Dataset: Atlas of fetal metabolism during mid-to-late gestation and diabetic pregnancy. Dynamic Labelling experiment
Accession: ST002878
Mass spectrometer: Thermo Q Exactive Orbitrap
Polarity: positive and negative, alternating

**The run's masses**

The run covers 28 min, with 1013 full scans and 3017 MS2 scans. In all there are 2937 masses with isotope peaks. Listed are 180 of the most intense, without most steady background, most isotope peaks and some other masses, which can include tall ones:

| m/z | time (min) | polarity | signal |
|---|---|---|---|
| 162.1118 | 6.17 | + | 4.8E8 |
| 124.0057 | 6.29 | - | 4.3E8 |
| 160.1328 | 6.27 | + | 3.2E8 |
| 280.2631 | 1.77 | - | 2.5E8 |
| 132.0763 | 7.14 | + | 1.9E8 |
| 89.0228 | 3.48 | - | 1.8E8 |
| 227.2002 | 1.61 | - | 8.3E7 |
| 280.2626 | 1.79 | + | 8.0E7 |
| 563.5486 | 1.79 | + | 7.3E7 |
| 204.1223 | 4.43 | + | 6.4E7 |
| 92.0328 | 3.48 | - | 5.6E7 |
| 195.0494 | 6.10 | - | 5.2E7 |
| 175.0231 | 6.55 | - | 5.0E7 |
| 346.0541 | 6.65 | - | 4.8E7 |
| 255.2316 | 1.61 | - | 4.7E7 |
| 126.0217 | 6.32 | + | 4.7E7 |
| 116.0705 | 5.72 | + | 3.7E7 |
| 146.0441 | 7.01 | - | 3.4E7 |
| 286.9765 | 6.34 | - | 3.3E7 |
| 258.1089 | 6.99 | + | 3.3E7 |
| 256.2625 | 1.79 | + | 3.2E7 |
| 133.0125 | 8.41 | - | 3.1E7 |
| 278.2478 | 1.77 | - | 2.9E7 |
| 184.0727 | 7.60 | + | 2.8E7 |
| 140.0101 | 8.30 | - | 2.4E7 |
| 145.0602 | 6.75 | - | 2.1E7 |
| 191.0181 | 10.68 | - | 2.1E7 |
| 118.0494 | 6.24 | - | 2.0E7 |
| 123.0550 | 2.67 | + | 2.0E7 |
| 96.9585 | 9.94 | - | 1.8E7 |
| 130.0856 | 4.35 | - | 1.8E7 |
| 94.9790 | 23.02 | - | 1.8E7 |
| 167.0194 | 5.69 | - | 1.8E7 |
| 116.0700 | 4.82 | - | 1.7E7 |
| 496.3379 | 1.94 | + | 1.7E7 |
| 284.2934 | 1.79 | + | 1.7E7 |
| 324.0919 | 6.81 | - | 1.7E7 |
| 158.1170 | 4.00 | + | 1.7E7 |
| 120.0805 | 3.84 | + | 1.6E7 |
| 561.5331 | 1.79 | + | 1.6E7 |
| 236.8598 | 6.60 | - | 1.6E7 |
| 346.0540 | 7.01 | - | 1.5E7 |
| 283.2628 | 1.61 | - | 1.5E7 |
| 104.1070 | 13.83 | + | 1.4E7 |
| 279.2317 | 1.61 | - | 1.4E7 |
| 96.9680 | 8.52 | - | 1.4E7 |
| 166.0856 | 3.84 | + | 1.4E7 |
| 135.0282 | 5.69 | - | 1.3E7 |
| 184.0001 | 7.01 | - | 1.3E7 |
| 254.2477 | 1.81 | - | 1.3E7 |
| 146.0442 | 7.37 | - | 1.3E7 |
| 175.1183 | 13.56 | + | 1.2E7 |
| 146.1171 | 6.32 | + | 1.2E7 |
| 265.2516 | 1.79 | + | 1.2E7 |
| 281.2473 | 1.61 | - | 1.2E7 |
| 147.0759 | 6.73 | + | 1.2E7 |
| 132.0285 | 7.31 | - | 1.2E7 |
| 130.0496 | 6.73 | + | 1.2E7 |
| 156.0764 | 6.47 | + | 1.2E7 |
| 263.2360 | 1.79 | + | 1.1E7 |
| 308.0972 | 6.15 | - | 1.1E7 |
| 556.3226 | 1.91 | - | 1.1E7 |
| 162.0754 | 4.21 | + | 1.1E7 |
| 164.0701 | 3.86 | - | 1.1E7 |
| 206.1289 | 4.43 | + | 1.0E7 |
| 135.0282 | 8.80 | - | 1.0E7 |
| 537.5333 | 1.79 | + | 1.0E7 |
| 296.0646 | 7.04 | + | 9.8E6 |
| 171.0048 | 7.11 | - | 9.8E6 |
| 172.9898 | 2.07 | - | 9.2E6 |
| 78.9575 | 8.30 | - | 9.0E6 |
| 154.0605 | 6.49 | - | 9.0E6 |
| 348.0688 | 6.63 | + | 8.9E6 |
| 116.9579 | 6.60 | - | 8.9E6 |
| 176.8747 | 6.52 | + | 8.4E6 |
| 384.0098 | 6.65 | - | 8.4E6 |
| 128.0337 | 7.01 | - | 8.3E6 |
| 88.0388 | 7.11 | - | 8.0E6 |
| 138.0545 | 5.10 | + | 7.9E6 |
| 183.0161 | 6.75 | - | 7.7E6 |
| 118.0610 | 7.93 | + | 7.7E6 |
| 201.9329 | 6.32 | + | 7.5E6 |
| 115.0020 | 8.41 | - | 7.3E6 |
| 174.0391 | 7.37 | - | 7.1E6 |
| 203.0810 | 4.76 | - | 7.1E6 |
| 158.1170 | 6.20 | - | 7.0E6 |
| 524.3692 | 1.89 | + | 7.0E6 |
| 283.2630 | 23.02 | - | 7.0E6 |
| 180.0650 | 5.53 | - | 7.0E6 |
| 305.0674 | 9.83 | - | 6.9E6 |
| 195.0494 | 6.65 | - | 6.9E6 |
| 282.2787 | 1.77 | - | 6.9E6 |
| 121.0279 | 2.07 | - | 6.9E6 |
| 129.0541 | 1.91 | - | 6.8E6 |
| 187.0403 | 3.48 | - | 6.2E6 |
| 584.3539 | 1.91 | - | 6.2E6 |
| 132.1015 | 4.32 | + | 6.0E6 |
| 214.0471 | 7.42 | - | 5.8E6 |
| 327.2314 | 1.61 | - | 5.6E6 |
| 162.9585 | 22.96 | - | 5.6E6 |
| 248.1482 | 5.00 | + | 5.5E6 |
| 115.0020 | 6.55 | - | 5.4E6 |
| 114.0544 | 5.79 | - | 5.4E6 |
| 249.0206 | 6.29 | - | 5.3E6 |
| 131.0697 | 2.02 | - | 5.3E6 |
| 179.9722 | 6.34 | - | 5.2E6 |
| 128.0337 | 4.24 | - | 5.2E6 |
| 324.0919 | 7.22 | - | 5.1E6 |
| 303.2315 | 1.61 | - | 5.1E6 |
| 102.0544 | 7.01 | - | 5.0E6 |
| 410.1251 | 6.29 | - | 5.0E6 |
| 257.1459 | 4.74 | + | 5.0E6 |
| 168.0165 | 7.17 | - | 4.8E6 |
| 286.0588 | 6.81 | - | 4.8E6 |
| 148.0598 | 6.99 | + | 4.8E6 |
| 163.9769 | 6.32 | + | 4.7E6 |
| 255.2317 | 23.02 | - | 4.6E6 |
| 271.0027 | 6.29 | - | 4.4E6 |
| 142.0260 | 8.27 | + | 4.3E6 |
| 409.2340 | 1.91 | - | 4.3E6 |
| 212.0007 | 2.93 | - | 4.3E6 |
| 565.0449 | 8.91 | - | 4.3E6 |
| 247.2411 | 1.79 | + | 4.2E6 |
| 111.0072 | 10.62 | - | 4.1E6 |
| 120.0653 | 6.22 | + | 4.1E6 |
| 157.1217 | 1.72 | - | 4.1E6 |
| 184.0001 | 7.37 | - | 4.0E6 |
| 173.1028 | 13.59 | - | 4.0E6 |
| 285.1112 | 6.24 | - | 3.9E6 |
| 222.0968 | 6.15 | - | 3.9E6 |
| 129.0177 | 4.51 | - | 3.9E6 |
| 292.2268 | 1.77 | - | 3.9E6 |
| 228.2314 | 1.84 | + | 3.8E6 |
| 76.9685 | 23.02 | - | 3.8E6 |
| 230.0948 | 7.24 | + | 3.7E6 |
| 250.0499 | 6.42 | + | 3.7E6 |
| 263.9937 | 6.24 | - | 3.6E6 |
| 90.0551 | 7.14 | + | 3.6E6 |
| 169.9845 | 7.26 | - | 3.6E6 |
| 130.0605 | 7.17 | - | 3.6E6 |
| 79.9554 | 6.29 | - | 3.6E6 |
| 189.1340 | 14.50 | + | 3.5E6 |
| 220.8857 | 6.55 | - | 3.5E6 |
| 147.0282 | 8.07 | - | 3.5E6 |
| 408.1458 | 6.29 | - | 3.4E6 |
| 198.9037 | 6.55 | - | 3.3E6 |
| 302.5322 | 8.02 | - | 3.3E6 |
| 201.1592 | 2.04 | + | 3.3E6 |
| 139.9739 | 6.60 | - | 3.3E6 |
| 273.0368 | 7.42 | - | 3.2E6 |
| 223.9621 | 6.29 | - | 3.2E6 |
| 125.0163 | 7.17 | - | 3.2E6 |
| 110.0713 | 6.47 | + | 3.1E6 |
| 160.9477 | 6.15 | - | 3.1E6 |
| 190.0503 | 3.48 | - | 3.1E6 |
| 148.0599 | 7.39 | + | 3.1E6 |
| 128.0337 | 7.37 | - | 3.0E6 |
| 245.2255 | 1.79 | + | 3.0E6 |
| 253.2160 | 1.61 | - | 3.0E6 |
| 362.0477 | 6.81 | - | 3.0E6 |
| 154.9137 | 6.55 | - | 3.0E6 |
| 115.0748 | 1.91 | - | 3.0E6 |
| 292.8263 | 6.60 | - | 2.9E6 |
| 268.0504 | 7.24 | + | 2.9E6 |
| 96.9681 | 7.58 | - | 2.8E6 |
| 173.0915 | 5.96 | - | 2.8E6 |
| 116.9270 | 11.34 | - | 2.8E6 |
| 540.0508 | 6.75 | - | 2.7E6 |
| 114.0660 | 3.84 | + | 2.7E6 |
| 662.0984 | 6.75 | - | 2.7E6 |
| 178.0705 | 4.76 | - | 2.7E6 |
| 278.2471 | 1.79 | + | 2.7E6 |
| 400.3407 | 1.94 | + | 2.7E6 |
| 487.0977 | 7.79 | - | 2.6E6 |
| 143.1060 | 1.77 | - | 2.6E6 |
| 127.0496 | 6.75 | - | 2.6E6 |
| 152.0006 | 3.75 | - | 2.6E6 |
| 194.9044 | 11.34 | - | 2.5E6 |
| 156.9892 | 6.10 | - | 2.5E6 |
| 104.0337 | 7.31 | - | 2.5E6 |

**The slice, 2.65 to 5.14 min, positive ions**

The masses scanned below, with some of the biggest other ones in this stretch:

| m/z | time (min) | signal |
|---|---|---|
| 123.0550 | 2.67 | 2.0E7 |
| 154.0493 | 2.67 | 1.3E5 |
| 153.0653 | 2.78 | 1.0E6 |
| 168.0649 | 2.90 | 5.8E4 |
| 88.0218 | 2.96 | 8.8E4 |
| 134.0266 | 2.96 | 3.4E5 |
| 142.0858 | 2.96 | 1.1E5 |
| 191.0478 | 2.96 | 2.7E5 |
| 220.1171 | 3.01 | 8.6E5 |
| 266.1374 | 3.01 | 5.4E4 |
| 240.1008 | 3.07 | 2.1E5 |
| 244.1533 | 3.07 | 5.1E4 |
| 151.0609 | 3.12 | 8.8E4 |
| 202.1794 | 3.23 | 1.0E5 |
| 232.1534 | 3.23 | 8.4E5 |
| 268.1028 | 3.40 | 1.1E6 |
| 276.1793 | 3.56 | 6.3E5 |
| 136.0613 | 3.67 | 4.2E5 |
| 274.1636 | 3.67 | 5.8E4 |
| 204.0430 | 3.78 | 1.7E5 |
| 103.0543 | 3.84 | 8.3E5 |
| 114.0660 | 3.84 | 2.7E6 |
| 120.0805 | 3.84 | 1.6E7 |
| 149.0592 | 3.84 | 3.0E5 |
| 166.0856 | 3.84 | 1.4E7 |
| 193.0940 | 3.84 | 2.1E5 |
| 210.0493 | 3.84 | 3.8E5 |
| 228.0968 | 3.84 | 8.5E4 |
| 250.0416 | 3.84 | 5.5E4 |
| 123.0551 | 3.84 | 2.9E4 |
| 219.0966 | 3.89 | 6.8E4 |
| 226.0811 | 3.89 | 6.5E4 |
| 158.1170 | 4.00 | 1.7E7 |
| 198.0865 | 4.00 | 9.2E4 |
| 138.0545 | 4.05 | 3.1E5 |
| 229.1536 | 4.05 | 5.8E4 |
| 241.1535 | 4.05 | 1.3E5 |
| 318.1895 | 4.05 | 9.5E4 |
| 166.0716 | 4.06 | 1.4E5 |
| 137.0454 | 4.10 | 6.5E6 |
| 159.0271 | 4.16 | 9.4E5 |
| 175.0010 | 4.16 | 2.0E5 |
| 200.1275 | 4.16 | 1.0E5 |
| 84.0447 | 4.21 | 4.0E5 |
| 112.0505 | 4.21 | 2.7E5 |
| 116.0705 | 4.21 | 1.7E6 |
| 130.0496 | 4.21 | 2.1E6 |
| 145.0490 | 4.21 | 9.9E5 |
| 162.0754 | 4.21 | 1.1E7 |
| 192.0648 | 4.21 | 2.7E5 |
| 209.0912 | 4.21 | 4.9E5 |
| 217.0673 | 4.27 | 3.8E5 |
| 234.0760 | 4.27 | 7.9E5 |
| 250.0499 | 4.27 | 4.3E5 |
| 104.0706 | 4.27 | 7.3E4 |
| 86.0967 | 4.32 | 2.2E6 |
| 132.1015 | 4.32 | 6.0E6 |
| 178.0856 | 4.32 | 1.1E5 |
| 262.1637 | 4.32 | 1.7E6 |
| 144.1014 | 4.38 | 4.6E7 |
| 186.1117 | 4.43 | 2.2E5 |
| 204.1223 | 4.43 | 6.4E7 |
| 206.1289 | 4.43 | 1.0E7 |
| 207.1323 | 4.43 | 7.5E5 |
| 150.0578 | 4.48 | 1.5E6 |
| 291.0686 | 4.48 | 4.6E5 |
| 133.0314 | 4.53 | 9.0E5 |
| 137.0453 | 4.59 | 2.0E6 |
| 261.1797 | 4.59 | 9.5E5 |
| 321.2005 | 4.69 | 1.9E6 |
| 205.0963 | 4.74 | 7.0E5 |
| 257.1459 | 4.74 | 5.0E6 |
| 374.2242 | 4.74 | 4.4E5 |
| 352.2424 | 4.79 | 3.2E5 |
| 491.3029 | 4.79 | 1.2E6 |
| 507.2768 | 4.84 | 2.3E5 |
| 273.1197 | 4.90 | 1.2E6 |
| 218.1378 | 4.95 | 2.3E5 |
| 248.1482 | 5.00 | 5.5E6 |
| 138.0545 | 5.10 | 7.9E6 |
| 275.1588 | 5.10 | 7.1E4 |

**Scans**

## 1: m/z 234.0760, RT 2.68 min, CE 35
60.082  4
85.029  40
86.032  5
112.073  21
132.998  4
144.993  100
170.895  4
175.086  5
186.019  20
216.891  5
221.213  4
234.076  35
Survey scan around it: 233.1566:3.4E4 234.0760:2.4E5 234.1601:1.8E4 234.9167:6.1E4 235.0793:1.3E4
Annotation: Likely formula C7H17NO4S ([M+Na]+, ion C7H17NNaO4S+). Confidence 0.71.
Annotated peaks:
- 234.076 precursor
- 144.993 C3H6NaO3S+
- 112.073 C4H11NNaO+
- 85.029 C4H5O2+
Ranked candidates for C7H17NO4S [M+Na]+:
- 0.33 C[N+](C)(CCO)CCCS(=O)(=O)[O-]
- 0.67 something else

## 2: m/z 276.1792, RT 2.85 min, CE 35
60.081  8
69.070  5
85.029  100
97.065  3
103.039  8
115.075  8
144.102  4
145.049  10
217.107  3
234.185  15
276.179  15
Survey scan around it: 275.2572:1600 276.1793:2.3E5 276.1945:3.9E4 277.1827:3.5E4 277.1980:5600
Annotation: Lipid: CAR 6:0;O (C13H25NO5, [M+H]+).
Annotated peaks:
- 276.179 precursor
- 145.049 C6H9O4+
- 144.102 C7H14NO2+
- 115.075 C6H11O2+
- 103.039 C4H7O3+
- 85.029 C4H5O2+
- 69.070 C5H9+
- 60.081 C3H10N+

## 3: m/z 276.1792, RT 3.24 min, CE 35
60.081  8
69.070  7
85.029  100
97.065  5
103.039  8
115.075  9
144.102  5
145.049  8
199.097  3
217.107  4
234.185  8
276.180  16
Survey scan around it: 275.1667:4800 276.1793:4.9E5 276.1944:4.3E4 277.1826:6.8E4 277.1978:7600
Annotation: Lipid: CAR 6:0;O (C13H25NO5, [M+H]+).
Annotated peaks:
- 276.180 precursor
- 145.049 C6H9O4+
- 144.102 C7H14NO2+
- 115.075 C6H11O2+
- 103.039 C4H7O3+
- 97.065 C6H9O+
- 85.029 C4H5O2+
- 69.070 C5H9+
- 60.081 C3H10N+

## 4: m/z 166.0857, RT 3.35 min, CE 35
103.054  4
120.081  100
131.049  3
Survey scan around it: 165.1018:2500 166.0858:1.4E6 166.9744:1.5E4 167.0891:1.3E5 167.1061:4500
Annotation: Phenylalanine, NC(Cc1ccccc1)C(=O)O; C9H11NO2, [M+H]+. No standard was run. Confidence 0.94. Class: Carboxylic acids and derivatives.
Annotated peaks:
- 120.081 C8H10N+ phenylalanine immonium
Ranked candidates for C9H11NO2 [M+H]+:
- 0.94 Phenylalanine, NC(Cc1ccccc1)C(=O)O
- 0.06 something else

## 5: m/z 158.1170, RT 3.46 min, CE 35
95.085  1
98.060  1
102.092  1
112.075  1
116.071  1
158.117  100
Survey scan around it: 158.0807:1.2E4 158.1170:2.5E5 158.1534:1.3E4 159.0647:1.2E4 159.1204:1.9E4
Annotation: Likely formula C8H15NO2 ([M+H]+, ion C8H16NO2+). Confidence 0.75.
Annotated peaks:
- 158.117 precursor
- 116.071 C5H10NO2+
- 112.075 C6H10NO+
- 102.092 C5H12NO+
- 98.060 C5H8NO+
- 95.085 C7H11+

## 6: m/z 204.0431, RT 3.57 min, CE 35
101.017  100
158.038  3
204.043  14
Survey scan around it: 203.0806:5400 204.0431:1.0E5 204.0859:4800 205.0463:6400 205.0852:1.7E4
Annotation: Best ion formula, uncertain: C6H10N3O3S+. Confidence 0.64.
Annotated peaks:
- 204.043 precursor
- 101.017 C3H5N2S+

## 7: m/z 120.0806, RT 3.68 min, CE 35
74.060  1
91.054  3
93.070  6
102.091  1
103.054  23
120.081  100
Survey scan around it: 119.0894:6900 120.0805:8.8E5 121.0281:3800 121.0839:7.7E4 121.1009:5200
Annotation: This mass peaks at the same time as that of scan 4, whose fragments include this mass, so it may be a piece formed before the scan. From this scan alone: The ion is C8H10N+. Possibly formed in the source. Confidence 1.00.
Annotated peaks:
- 120.081 precursor
- 103.054 C8H7+
- 93.070 C7H9+
- 91.054 C7H7+

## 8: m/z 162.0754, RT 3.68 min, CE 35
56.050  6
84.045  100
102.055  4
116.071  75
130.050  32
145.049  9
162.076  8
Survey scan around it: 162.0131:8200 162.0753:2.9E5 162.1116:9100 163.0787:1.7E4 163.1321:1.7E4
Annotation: Glutamic acid gamma methyl ester, C6H11NO4, [M+H]+, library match (level 2). SMILES COC(=O)CCC(N)C(=O)O.
Annotated peaks:
- 162.076 precursor
- 145.049 C6H9O4+
- 130.050 C5H8NO3+
- 116.071 C5H10NO2+
- 102.055 C4H8NO2+
- 84.045 C4H6NO+
- 56.050 C3H6N+

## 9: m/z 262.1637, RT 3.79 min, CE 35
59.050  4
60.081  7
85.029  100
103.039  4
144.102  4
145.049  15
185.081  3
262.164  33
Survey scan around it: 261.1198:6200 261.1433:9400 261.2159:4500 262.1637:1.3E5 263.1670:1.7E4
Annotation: Lipid: CAR 5:0;O (C12H23NO5, [M+H]+). Only the carbons, unsaturation and extra oxygens of the chain are known.
Annotated peaks:
- 262.164 precursor
- 145.049 C6H9O4+
- 85.029 C4H5O2+
- 60.081 C3H10N+

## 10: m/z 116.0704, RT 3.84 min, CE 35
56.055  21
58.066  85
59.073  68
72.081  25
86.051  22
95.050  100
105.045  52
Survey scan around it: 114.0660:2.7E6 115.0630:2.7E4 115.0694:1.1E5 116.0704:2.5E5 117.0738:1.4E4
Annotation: Comes out with scan 8, which has this ion among its fragments, so it may be a piece formed before the scan. From this scan alone: Best ion formula, uncertain: C5H10NO2+. Much of the strong signal is not assigned to this ion.

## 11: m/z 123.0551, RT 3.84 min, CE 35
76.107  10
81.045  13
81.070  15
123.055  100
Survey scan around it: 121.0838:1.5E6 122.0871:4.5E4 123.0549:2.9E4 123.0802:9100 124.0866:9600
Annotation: Best ion formula, uncertain: C6H7N2O+.

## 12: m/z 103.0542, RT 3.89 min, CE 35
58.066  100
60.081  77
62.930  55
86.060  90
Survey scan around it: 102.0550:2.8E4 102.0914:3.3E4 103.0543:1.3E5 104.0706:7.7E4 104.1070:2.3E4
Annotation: The ion is C8H7+. A better scan would help confirm this. Much of the strong signal is not assigned to this ion.

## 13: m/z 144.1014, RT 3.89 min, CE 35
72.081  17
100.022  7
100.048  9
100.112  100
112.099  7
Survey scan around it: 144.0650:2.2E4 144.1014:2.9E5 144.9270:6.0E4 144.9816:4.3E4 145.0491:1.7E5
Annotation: The ion is C7H14NO2+. Confidence 0.99.
Annotated peaks:
- 100.112 C6H14N+
- 72.081 C4H10N+

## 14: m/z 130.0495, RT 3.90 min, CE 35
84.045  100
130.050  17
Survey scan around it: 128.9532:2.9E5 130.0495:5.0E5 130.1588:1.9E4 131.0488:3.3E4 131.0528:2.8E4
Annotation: This mass peaks at the same time as that of scan 8, whose fragments include this mass, so it may be a piece formed before the scan. Without that clue: The ion is C5H8NO3+. Confidence 1.00.
Annotated peaks:
- 130.050 precursor
- 84.045 C4H6NO+
Ranked candidates for C5H7NO3 [M+H]+:
- 0.21 Pyroglutamic acid, O=C1CCC(C(=O)O)N1
- 0.79 something else

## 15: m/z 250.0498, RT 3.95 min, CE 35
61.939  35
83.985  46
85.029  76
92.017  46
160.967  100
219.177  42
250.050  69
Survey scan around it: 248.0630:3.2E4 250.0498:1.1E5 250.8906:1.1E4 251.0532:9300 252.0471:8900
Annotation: The ion is C7H17KNO4S+. Another ion of the same compound would help confirm this. Confidence 0.92.
Annotated peaks:
- 250.050 precursor
- 160.967 C3H6KO3S+
- 92.017 C2H6NOS+
- 85.029 C4H5O2+
- 83.985 CH3KNO+

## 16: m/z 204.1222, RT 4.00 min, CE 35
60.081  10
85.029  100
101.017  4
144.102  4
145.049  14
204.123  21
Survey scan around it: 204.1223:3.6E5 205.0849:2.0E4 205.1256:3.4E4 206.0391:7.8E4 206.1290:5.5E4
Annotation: The ion is C9H18NO4+. Confidence 1.00. Class: Carboxylic acids and derivatives.
Annotated peaks:
- 204.123 precursor
- 145.049 C6H9O4+
- 144.102 C7H14NO2+
- 85.029 C4H5O2+
- 60.081 C3H10N+

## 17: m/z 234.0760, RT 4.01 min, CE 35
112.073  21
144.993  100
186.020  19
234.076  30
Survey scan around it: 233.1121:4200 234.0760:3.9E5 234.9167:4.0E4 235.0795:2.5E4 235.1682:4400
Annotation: [M+Na]+ of C7H17NO4S; best candidate, uncertain: C[N+](C)(CCO)CCCS(=O)(=O)[O-]. Confidence 0.53.
Annotated peaks:
- 234.076 precursor
- 144.993 C3H6NaO3S+
- 112.073 C4H11NNaO+
Ranked candidates for C7H17NO4S [M+Na]+:
- 0.53 C[N+](C)(CCO)CCCS(=O)(=O)[O-]
- 0.47 something else

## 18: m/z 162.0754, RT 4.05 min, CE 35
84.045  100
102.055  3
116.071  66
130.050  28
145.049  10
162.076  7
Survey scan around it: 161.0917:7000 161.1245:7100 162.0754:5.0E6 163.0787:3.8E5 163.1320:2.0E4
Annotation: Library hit: Glutamic acid gamma methyl ester; C6H11NO4; [M+H]+; COC(=O)CCC(N)C(=O)O.
Annotated peaks:
- 162.076 precursor
- 145.049 C6H9O4+
- 130.050 C5H8NO3+
- 116.071 C5H10NO2+
- 102.055 C4H8NO2+
- 84.045 C4H6NO+

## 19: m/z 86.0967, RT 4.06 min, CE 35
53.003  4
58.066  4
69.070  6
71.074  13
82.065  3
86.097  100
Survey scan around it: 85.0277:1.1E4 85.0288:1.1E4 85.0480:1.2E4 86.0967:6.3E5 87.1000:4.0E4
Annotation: Best ion formula, uncertain: C5H12N+. Confidence 0.82.
Annotated peaks:
- 86.097 precursor
- 69.070 C5H9+
- 58.066 C3H8N+
Ranked candidates for C5H11N [M+H]+:
- 0.10 Piperidine, C1CCNCC1
- 0.04 3-methylbut-3-en-2-amine, C=C(C)C(C)N
- 0.86 something else

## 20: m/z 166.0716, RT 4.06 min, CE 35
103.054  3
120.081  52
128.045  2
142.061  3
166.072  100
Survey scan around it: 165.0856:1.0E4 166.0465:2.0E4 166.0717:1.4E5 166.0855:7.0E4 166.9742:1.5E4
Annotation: Best ion formula, uncertain: C6H8N5O+. This spectrum alone may not be enough to confirm it.

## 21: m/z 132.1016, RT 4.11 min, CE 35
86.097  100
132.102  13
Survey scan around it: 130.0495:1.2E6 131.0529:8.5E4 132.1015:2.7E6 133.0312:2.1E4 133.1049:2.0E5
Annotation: Likely formula C6H13NO2 ([M+H]+, ion C6H14NO2+). A better scan would help confirm this. Confidence 0.72.
Annotated peaks:
- 132.102 precursor
- 86.097 C5H12N+
Ranked candidates for C6H13NO2 [M+H]+:
- 0.25 Leucine, CC(C)CC(N)C(=O)O
- 0.07 Isoleucine, CCC(C)C(N)C(=O)O
- 0.03 2-(ethylamino)butanoic acid, CCNC(CC)C(=O)O
- 0.65 something else

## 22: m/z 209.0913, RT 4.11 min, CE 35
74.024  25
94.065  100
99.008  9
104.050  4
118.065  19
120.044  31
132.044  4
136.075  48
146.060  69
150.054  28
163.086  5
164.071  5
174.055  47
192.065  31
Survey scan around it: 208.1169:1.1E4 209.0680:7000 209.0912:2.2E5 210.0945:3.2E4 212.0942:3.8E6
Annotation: C10H12N2O3, seen as [M+H]+. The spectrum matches Kynurenine, Nc1ccccc1C(=O)CC(N)C(=O)O (MSI level 2).
Annotated peaks:
- 192.065 C10H10NO3+
- 174.055 C10H8NO2+
- 164.071 C9H10NO2+
- 163.086 C9H11N2O+
- 150.054 C8H8NO2+
- 146.060 C9H8NO+
- 136.075 C8H10NO+
- 132.044 C8H6NO+
- 120.044 C7H6NO+
- 118.065 C8H8N+
- 104.050 C7H6N+
- 99.008 C4H3O3+
- 94.065 C6H8N+
- 74.024 C2H4NO2+

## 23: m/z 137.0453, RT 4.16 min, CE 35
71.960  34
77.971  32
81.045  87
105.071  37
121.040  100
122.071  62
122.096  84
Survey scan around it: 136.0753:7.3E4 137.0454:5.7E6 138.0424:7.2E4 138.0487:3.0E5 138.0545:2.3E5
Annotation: The ion is C5H5N4O+. A better scan would help confirm this. Much of the strong signal is not assigned to this ion.

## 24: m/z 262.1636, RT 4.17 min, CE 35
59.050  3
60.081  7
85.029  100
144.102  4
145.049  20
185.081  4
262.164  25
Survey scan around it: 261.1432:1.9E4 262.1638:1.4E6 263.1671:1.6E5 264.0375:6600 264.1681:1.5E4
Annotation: CAR 5:0;O, C12H23NO5, [M+H]+; acylcarnitine by its class-specific fragments.
Annotated peaks:
- 262.164 precursor
- 185.081 C9H13O4+
- 145.049 C6H9O4+
- 85.029 C4H5O2+
- 60.081 C3H10N+

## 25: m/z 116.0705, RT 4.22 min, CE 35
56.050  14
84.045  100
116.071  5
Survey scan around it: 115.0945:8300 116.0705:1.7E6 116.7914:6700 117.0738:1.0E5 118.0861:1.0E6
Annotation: This mass peaks at the same time as that of scan 8, which has this ion among its fragments, so it may be a piece formed before the scan. Going by this scan only: Likely formula C5H9NO2 ([M+H]+, ion C5H10NO2+). Confidence 0.71.
Annotated peaks:
- 116.071 precursor
- 84.045 C4H6NO+
- 56.050 C3H6N+
Ranked candidates for C5H9NO2 [M+H]+:
- 0.22 2-methoxycyclopropane-1-carboxamide, COC1CC1C(N)=O
- 0.10 2-methoxy-3,4-dihydro-2H-pyrrol-5-ol, COC1CCC(O)=N1
- 0.06 methyl (Z)-3-aminobut-2-enoate, COC(=O)C=C(C)N
- 0.62 something else

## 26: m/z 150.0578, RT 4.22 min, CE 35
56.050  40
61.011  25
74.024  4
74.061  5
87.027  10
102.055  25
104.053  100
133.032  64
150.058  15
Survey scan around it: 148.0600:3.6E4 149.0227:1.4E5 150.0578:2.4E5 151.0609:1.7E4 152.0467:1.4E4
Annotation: Putatively Methionine (C5H11NO2S, [M+H]+): CSCCC(N)C(=O)O.
Annotated peaks:
- 150.058 precursor
- 133.032 C5H9O2S+
- 104.053 C4H10NS+
- 102.055 C4H8NO2+
- 87.027 C4H7S+
- 74.061 C3H8NO+
- 74.024 C2H4NO2+
- 61.011 C2H5S+
- 56.050 C3H6N+

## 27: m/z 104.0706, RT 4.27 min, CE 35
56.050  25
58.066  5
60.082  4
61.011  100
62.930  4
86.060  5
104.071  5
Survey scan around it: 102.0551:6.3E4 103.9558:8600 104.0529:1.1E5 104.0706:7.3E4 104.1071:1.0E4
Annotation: Likely formula C4H9NO2 ([M+H]+, ion C4H10NO2+). Much of the strong signal is not assigned to this ion. The spectrum may be mixed.

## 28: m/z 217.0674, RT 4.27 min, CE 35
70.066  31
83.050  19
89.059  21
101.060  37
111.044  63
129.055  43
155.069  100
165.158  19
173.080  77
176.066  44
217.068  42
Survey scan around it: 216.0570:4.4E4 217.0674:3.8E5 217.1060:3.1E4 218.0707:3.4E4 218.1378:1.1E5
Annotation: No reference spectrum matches. Formula: undetermined. Low-mass fragments fit 89.059 C4H9O2+.

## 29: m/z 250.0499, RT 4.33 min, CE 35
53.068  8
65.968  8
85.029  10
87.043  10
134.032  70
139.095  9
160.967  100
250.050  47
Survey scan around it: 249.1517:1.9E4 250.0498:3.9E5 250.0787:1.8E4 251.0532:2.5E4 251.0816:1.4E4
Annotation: The ion is C7H17KNO4S+. Another ion of the same compound would help confirm this. Confidence 0.91.
Annotated peaks:
- 250.050 precursor
- 160.967 C3H6KO3S+
- 85.029 C4H5O2+

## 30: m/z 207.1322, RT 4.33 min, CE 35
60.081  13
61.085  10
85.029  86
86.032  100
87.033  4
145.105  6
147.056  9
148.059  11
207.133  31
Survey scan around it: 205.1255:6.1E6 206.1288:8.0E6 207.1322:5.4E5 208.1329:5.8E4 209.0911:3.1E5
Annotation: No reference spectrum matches. Formula: undetermined. Neutral losses: C3H9N to 148.059.

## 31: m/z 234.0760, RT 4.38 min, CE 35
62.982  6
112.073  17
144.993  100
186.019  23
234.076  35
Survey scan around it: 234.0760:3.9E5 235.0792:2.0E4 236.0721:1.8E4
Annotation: [M+Na]+ of C7H17NO4S; best candidate, uncertain: C[N+](C)(CCO)CCCS(=O)(=O)[O-]. Confidence 0.52.
Annotated peaks:
- 234.076 precursor
- 144.993 C3H6NaO3S+
- 112.073 C4H11NNaO+
Ranked candidates for C7H17NO4S [M+Na]+:
- 0.52 C[N+](C)(CCO)CCCS(=O)(=O)[O-]
- 0.48 something else

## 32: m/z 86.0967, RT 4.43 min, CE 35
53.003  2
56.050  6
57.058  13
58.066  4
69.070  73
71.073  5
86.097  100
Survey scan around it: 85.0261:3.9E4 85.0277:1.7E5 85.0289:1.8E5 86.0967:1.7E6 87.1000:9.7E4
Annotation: This mass peaks at the same time as that of scan 21, which has this ion among its fragments, so it may be a piece formed before the scan. Without that clue: The ion is C5H12N+. Possibly formed in the source. Confidence 1.00.
Annotated peaks:
- 86.097 precursor
- 69.070 C5H9+
- 58.066 C3H8N+
- 56.050 C3H6N+

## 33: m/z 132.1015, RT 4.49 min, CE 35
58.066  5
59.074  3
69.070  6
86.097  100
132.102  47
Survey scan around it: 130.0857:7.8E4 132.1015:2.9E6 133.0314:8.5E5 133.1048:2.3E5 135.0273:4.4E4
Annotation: Tentatively Isoleucine, CCC(C)C(N)C(=O)O or a related isomer (C6H13NO2, [M+H]+). Confidence 0.53. Class: Carboxylic acids and derivatives.
Annotated peaks:
- 132.102 precursor
- 86.097 C5H12N+
- 69.070 C5H9+
- 58.066 C3H8N+

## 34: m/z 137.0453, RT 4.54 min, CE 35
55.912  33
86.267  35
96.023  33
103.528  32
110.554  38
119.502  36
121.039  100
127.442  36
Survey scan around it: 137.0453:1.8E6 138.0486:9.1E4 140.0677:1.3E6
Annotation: Best ion formula, uncertain: C5H5N4O+. Much of the strong signal is not assigned to this ion.

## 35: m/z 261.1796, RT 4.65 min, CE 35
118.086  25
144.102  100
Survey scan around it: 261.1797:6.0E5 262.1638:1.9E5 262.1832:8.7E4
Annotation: The ion is C12H25N2O4+. Confidence 0.99.
Annotated peaks:
- 144.102 C7H14NO2+
- 118.086 C5H12NO2+

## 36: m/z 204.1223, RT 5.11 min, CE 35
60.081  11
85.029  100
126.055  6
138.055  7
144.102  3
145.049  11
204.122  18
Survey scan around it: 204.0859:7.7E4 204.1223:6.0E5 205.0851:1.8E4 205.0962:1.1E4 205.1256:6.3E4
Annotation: Tentatively Acetylcarnitine, CC(=O)OC(CC(=O)O)C[N+](C)(C)C or a related isomer (C9H18NO4, [M]+). Confidence 0.58. Class: Fatty Acyls.
Annotated peaks:
- 204.122 precursor
- 145.049 C6H9O4+
- 138.055 C7H8NO2+
- 126.055 C6H8NO2+
- 85.029 C4H5O2+
- 60.081 C3H10N+

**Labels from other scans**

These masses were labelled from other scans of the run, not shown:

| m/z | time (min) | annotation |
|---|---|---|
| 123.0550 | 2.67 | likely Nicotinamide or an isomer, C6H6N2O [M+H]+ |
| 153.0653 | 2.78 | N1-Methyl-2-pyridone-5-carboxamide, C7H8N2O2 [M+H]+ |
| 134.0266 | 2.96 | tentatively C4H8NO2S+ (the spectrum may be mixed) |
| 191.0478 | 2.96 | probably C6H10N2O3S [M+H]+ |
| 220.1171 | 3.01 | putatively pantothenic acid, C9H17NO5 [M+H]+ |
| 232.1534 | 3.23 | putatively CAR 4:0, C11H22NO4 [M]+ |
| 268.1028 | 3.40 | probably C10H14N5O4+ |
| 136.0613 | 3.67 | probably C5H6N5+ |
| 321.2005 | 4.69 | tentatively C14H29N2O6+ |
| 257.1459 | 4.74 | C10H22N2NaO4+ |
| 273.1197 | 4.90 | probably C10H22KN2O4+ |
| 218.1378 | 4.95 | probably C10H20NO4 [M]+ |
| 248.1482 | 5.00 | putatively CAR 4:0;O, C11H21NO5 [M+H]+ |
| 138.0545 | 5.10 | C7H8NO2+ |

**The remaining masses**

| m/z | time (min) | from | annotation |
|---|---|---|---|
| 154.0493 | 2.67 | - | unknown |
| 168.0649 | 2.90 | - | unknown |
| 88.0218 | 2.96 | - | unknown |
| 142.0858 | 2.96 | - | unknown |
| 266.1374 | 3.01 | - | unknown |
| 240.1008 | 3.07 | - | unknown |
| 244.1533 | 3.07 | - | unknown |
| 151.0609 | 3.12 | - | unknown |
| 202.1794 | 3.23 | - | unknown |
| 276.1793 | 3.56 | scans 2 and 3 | CAR 6:0;O, C13H25NO5 [M+H]+ |
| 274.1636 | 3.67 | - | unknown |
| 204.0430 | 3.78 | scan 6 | tentatively C6H10N3O3S+ |
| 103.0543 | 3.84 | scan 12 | probably C8H7+ (the spectrum may be mixed) |
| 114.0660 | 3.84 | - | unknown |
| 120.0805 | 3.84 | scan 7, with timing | C8H10N+, probably an in-source fragment of the molecule that gives 166.0856 (Phenylalanine) |
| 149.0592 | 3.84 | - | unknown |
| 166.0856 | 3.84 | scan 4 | Phenylalanine, C9H11NO2 [M+H]+ |
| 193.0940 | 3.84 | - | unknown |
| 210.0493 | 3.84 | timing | probably [M+2Na-H]+ of the molecule that gives 166.0856 (Phenylalanine) |
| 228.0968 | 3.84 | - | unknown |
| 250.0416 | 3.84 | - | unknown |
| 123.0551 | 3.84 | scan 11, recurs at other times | tentatively C6H7N2O+ (perhaps background, or a peak's tail) |
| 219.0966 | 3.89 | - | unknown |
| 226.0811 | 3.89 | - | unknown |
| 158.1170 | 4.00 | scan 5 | probably C8H15NO2 [M+H]+ |
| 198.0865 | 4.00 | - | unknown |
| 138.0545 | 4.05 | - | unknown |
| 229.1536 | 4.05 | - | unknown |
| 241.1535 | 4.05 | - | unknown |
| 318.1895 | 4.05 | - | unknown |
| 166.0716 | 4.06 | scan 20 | tentatively C6H8N5O+ |
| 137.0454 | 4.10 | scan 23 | probably C5H5N4O+ (the spectrum may be mixed), which with 159.0271 and 175.0010 fits [M+H]+ of C5H4N4O |
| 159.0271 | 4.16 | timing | probably [M+Na]+ of the molecule that gives 137.0454 (C5H4N4O) |
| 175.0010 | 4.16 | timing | probably [M+K]+ of the molecule that gives 137.0454 (C5H4N4O) |
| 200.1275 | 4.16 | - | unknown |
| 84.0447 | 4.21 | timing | probably an in-source fragment of the molecule that gives 162.0754 (putatively Glutamic acid gamma methyl ester) |
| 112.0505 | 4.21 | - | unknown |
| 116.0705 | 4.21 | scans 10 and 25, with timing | C5H10NO2+, probably an in-source fragment of the molecule that gives 162.0754 (putatively Glutamic acid gamma methyl ester) |
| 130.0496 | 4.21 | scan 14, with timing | C5H8NO3+, probably an in-source fragment of the molecule that gives 162.0754 (putatively Glutamic acid gamma methyl ester) |
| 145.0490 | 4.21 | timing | probably [M+H-NH3]+ of the molecule that gives 162.0754 (putatively Glutamic acid gamma methyl ester) |
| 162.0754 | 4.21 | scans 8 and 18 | putatively Glutamic acid gamma methyl ester, C6H11NO4 [M+H]+ |
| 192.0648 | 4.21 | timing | probably [M+H-NH3]+ of the molecule that gives 209.0912 (putatively Kynurenine) |
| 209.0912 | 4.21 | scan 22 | putatively Kynurenine, C10H12N2O3 [M+H]+ |
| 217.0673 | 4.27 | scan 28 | unknown |
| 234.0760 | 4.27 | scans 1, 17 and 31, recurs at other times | tentatively C[N+](C)(CCO)CCCS(=O)(=O)[O-], C7H17NO4S [M+Na]+, usually a lab contaminant (perhaps background, or a peak's tail) |
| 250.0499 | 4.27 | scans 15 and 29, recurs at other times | probably C7H17KNO4S+ (perhaps background, or a peak's tail) |
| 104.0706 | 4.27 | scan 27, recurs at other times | probably C4H9NO2 [M+H]+ (the spectrum may be mixed) (perhaps background, or a peak's tail) |
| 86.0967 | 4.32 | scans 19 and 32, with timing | C5H12N+, probably an in-source fragment of the molecule that gives 132.1015 (tentatively Isoleucine or an isomer) |
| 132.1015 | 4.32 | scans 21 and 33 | tentatively Isoleucine or an isomer, C6H13NO2 [M+H]+ |
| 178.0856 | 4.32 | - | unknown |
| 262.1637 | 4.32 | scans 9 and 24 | CAR 5:0;O, C12H23NO5 [M+H]+ |
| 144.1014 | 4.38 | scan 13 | C7H14NO2+ |
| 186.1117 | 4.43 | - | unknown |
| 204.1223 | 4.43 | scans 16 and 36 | tentatively Acetylcarnitine or an isomer, C9H18NO4 [M]+ |
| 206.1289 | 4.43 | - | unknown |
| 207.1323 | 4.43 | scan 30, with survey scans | probably an isotope peak of 206.1289 |
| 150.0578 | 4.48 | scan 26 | putatively Methionine, C5H11NO2S [M+H]+ |
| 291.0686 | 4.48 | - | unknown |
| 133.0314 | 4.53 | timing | probably [M+H-NH3]+ of the molecule that gives 150.0578 (putatively Methionine) |
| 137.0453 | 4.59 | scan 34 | tentatively C5H5N4O+ (the spectrum may be mixed) |
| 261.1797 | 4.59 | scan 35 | C12H25N2O4+ |
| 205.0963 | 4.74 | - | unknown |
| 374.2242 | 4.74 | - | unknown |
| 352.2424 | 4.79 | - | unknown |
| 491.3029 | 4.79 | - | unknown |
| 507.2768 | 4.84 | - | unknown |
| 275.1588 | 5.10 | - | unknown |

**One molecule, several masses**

- At 3.84 min, 3 masses probably come from one molecule, Phenylalanine (C9H11NO2): 166.0856 [M+H]+, 210.0493 [M+2Na-H]+ and 120.0805 fragment.
- At 4.10 min, 3 masses probably come from one molecule, C5H4N4O: 137.0454 [M+H]+, 159.0271 [M+Na]+ and 175.0010 [M+K]+.
- At 4.21 min, 5 masses probably come from one molecule, putatively Glutamic acid gamma methyl ester (C6H11NO4): 162.0754 [M+H]+, 145.0490 [M+H-NH3]+, 84.0447 fragment, 116.0705 fragment and 130.0496 fragment.
- At 4.21 min, 2 masses probably come from one molecule, putatively Kynurenine (C10H12N2O3): 209.0912 [M+H]+ and 192.0648 [M+H-NH3]+.
- At 4.32 min, 2 masses probably come from one molecule, tentatively Isoleucine or an isomer (C6H13NO2): 132.1015 [M+H]+ and 86.0967 fragment.
- At 4.48 min, 2 masses probably come from one molecule, putatively Methionine (C5H11NO2S): 150.0578 [M+H]+ and 133.0314 [M+H-NH3]+.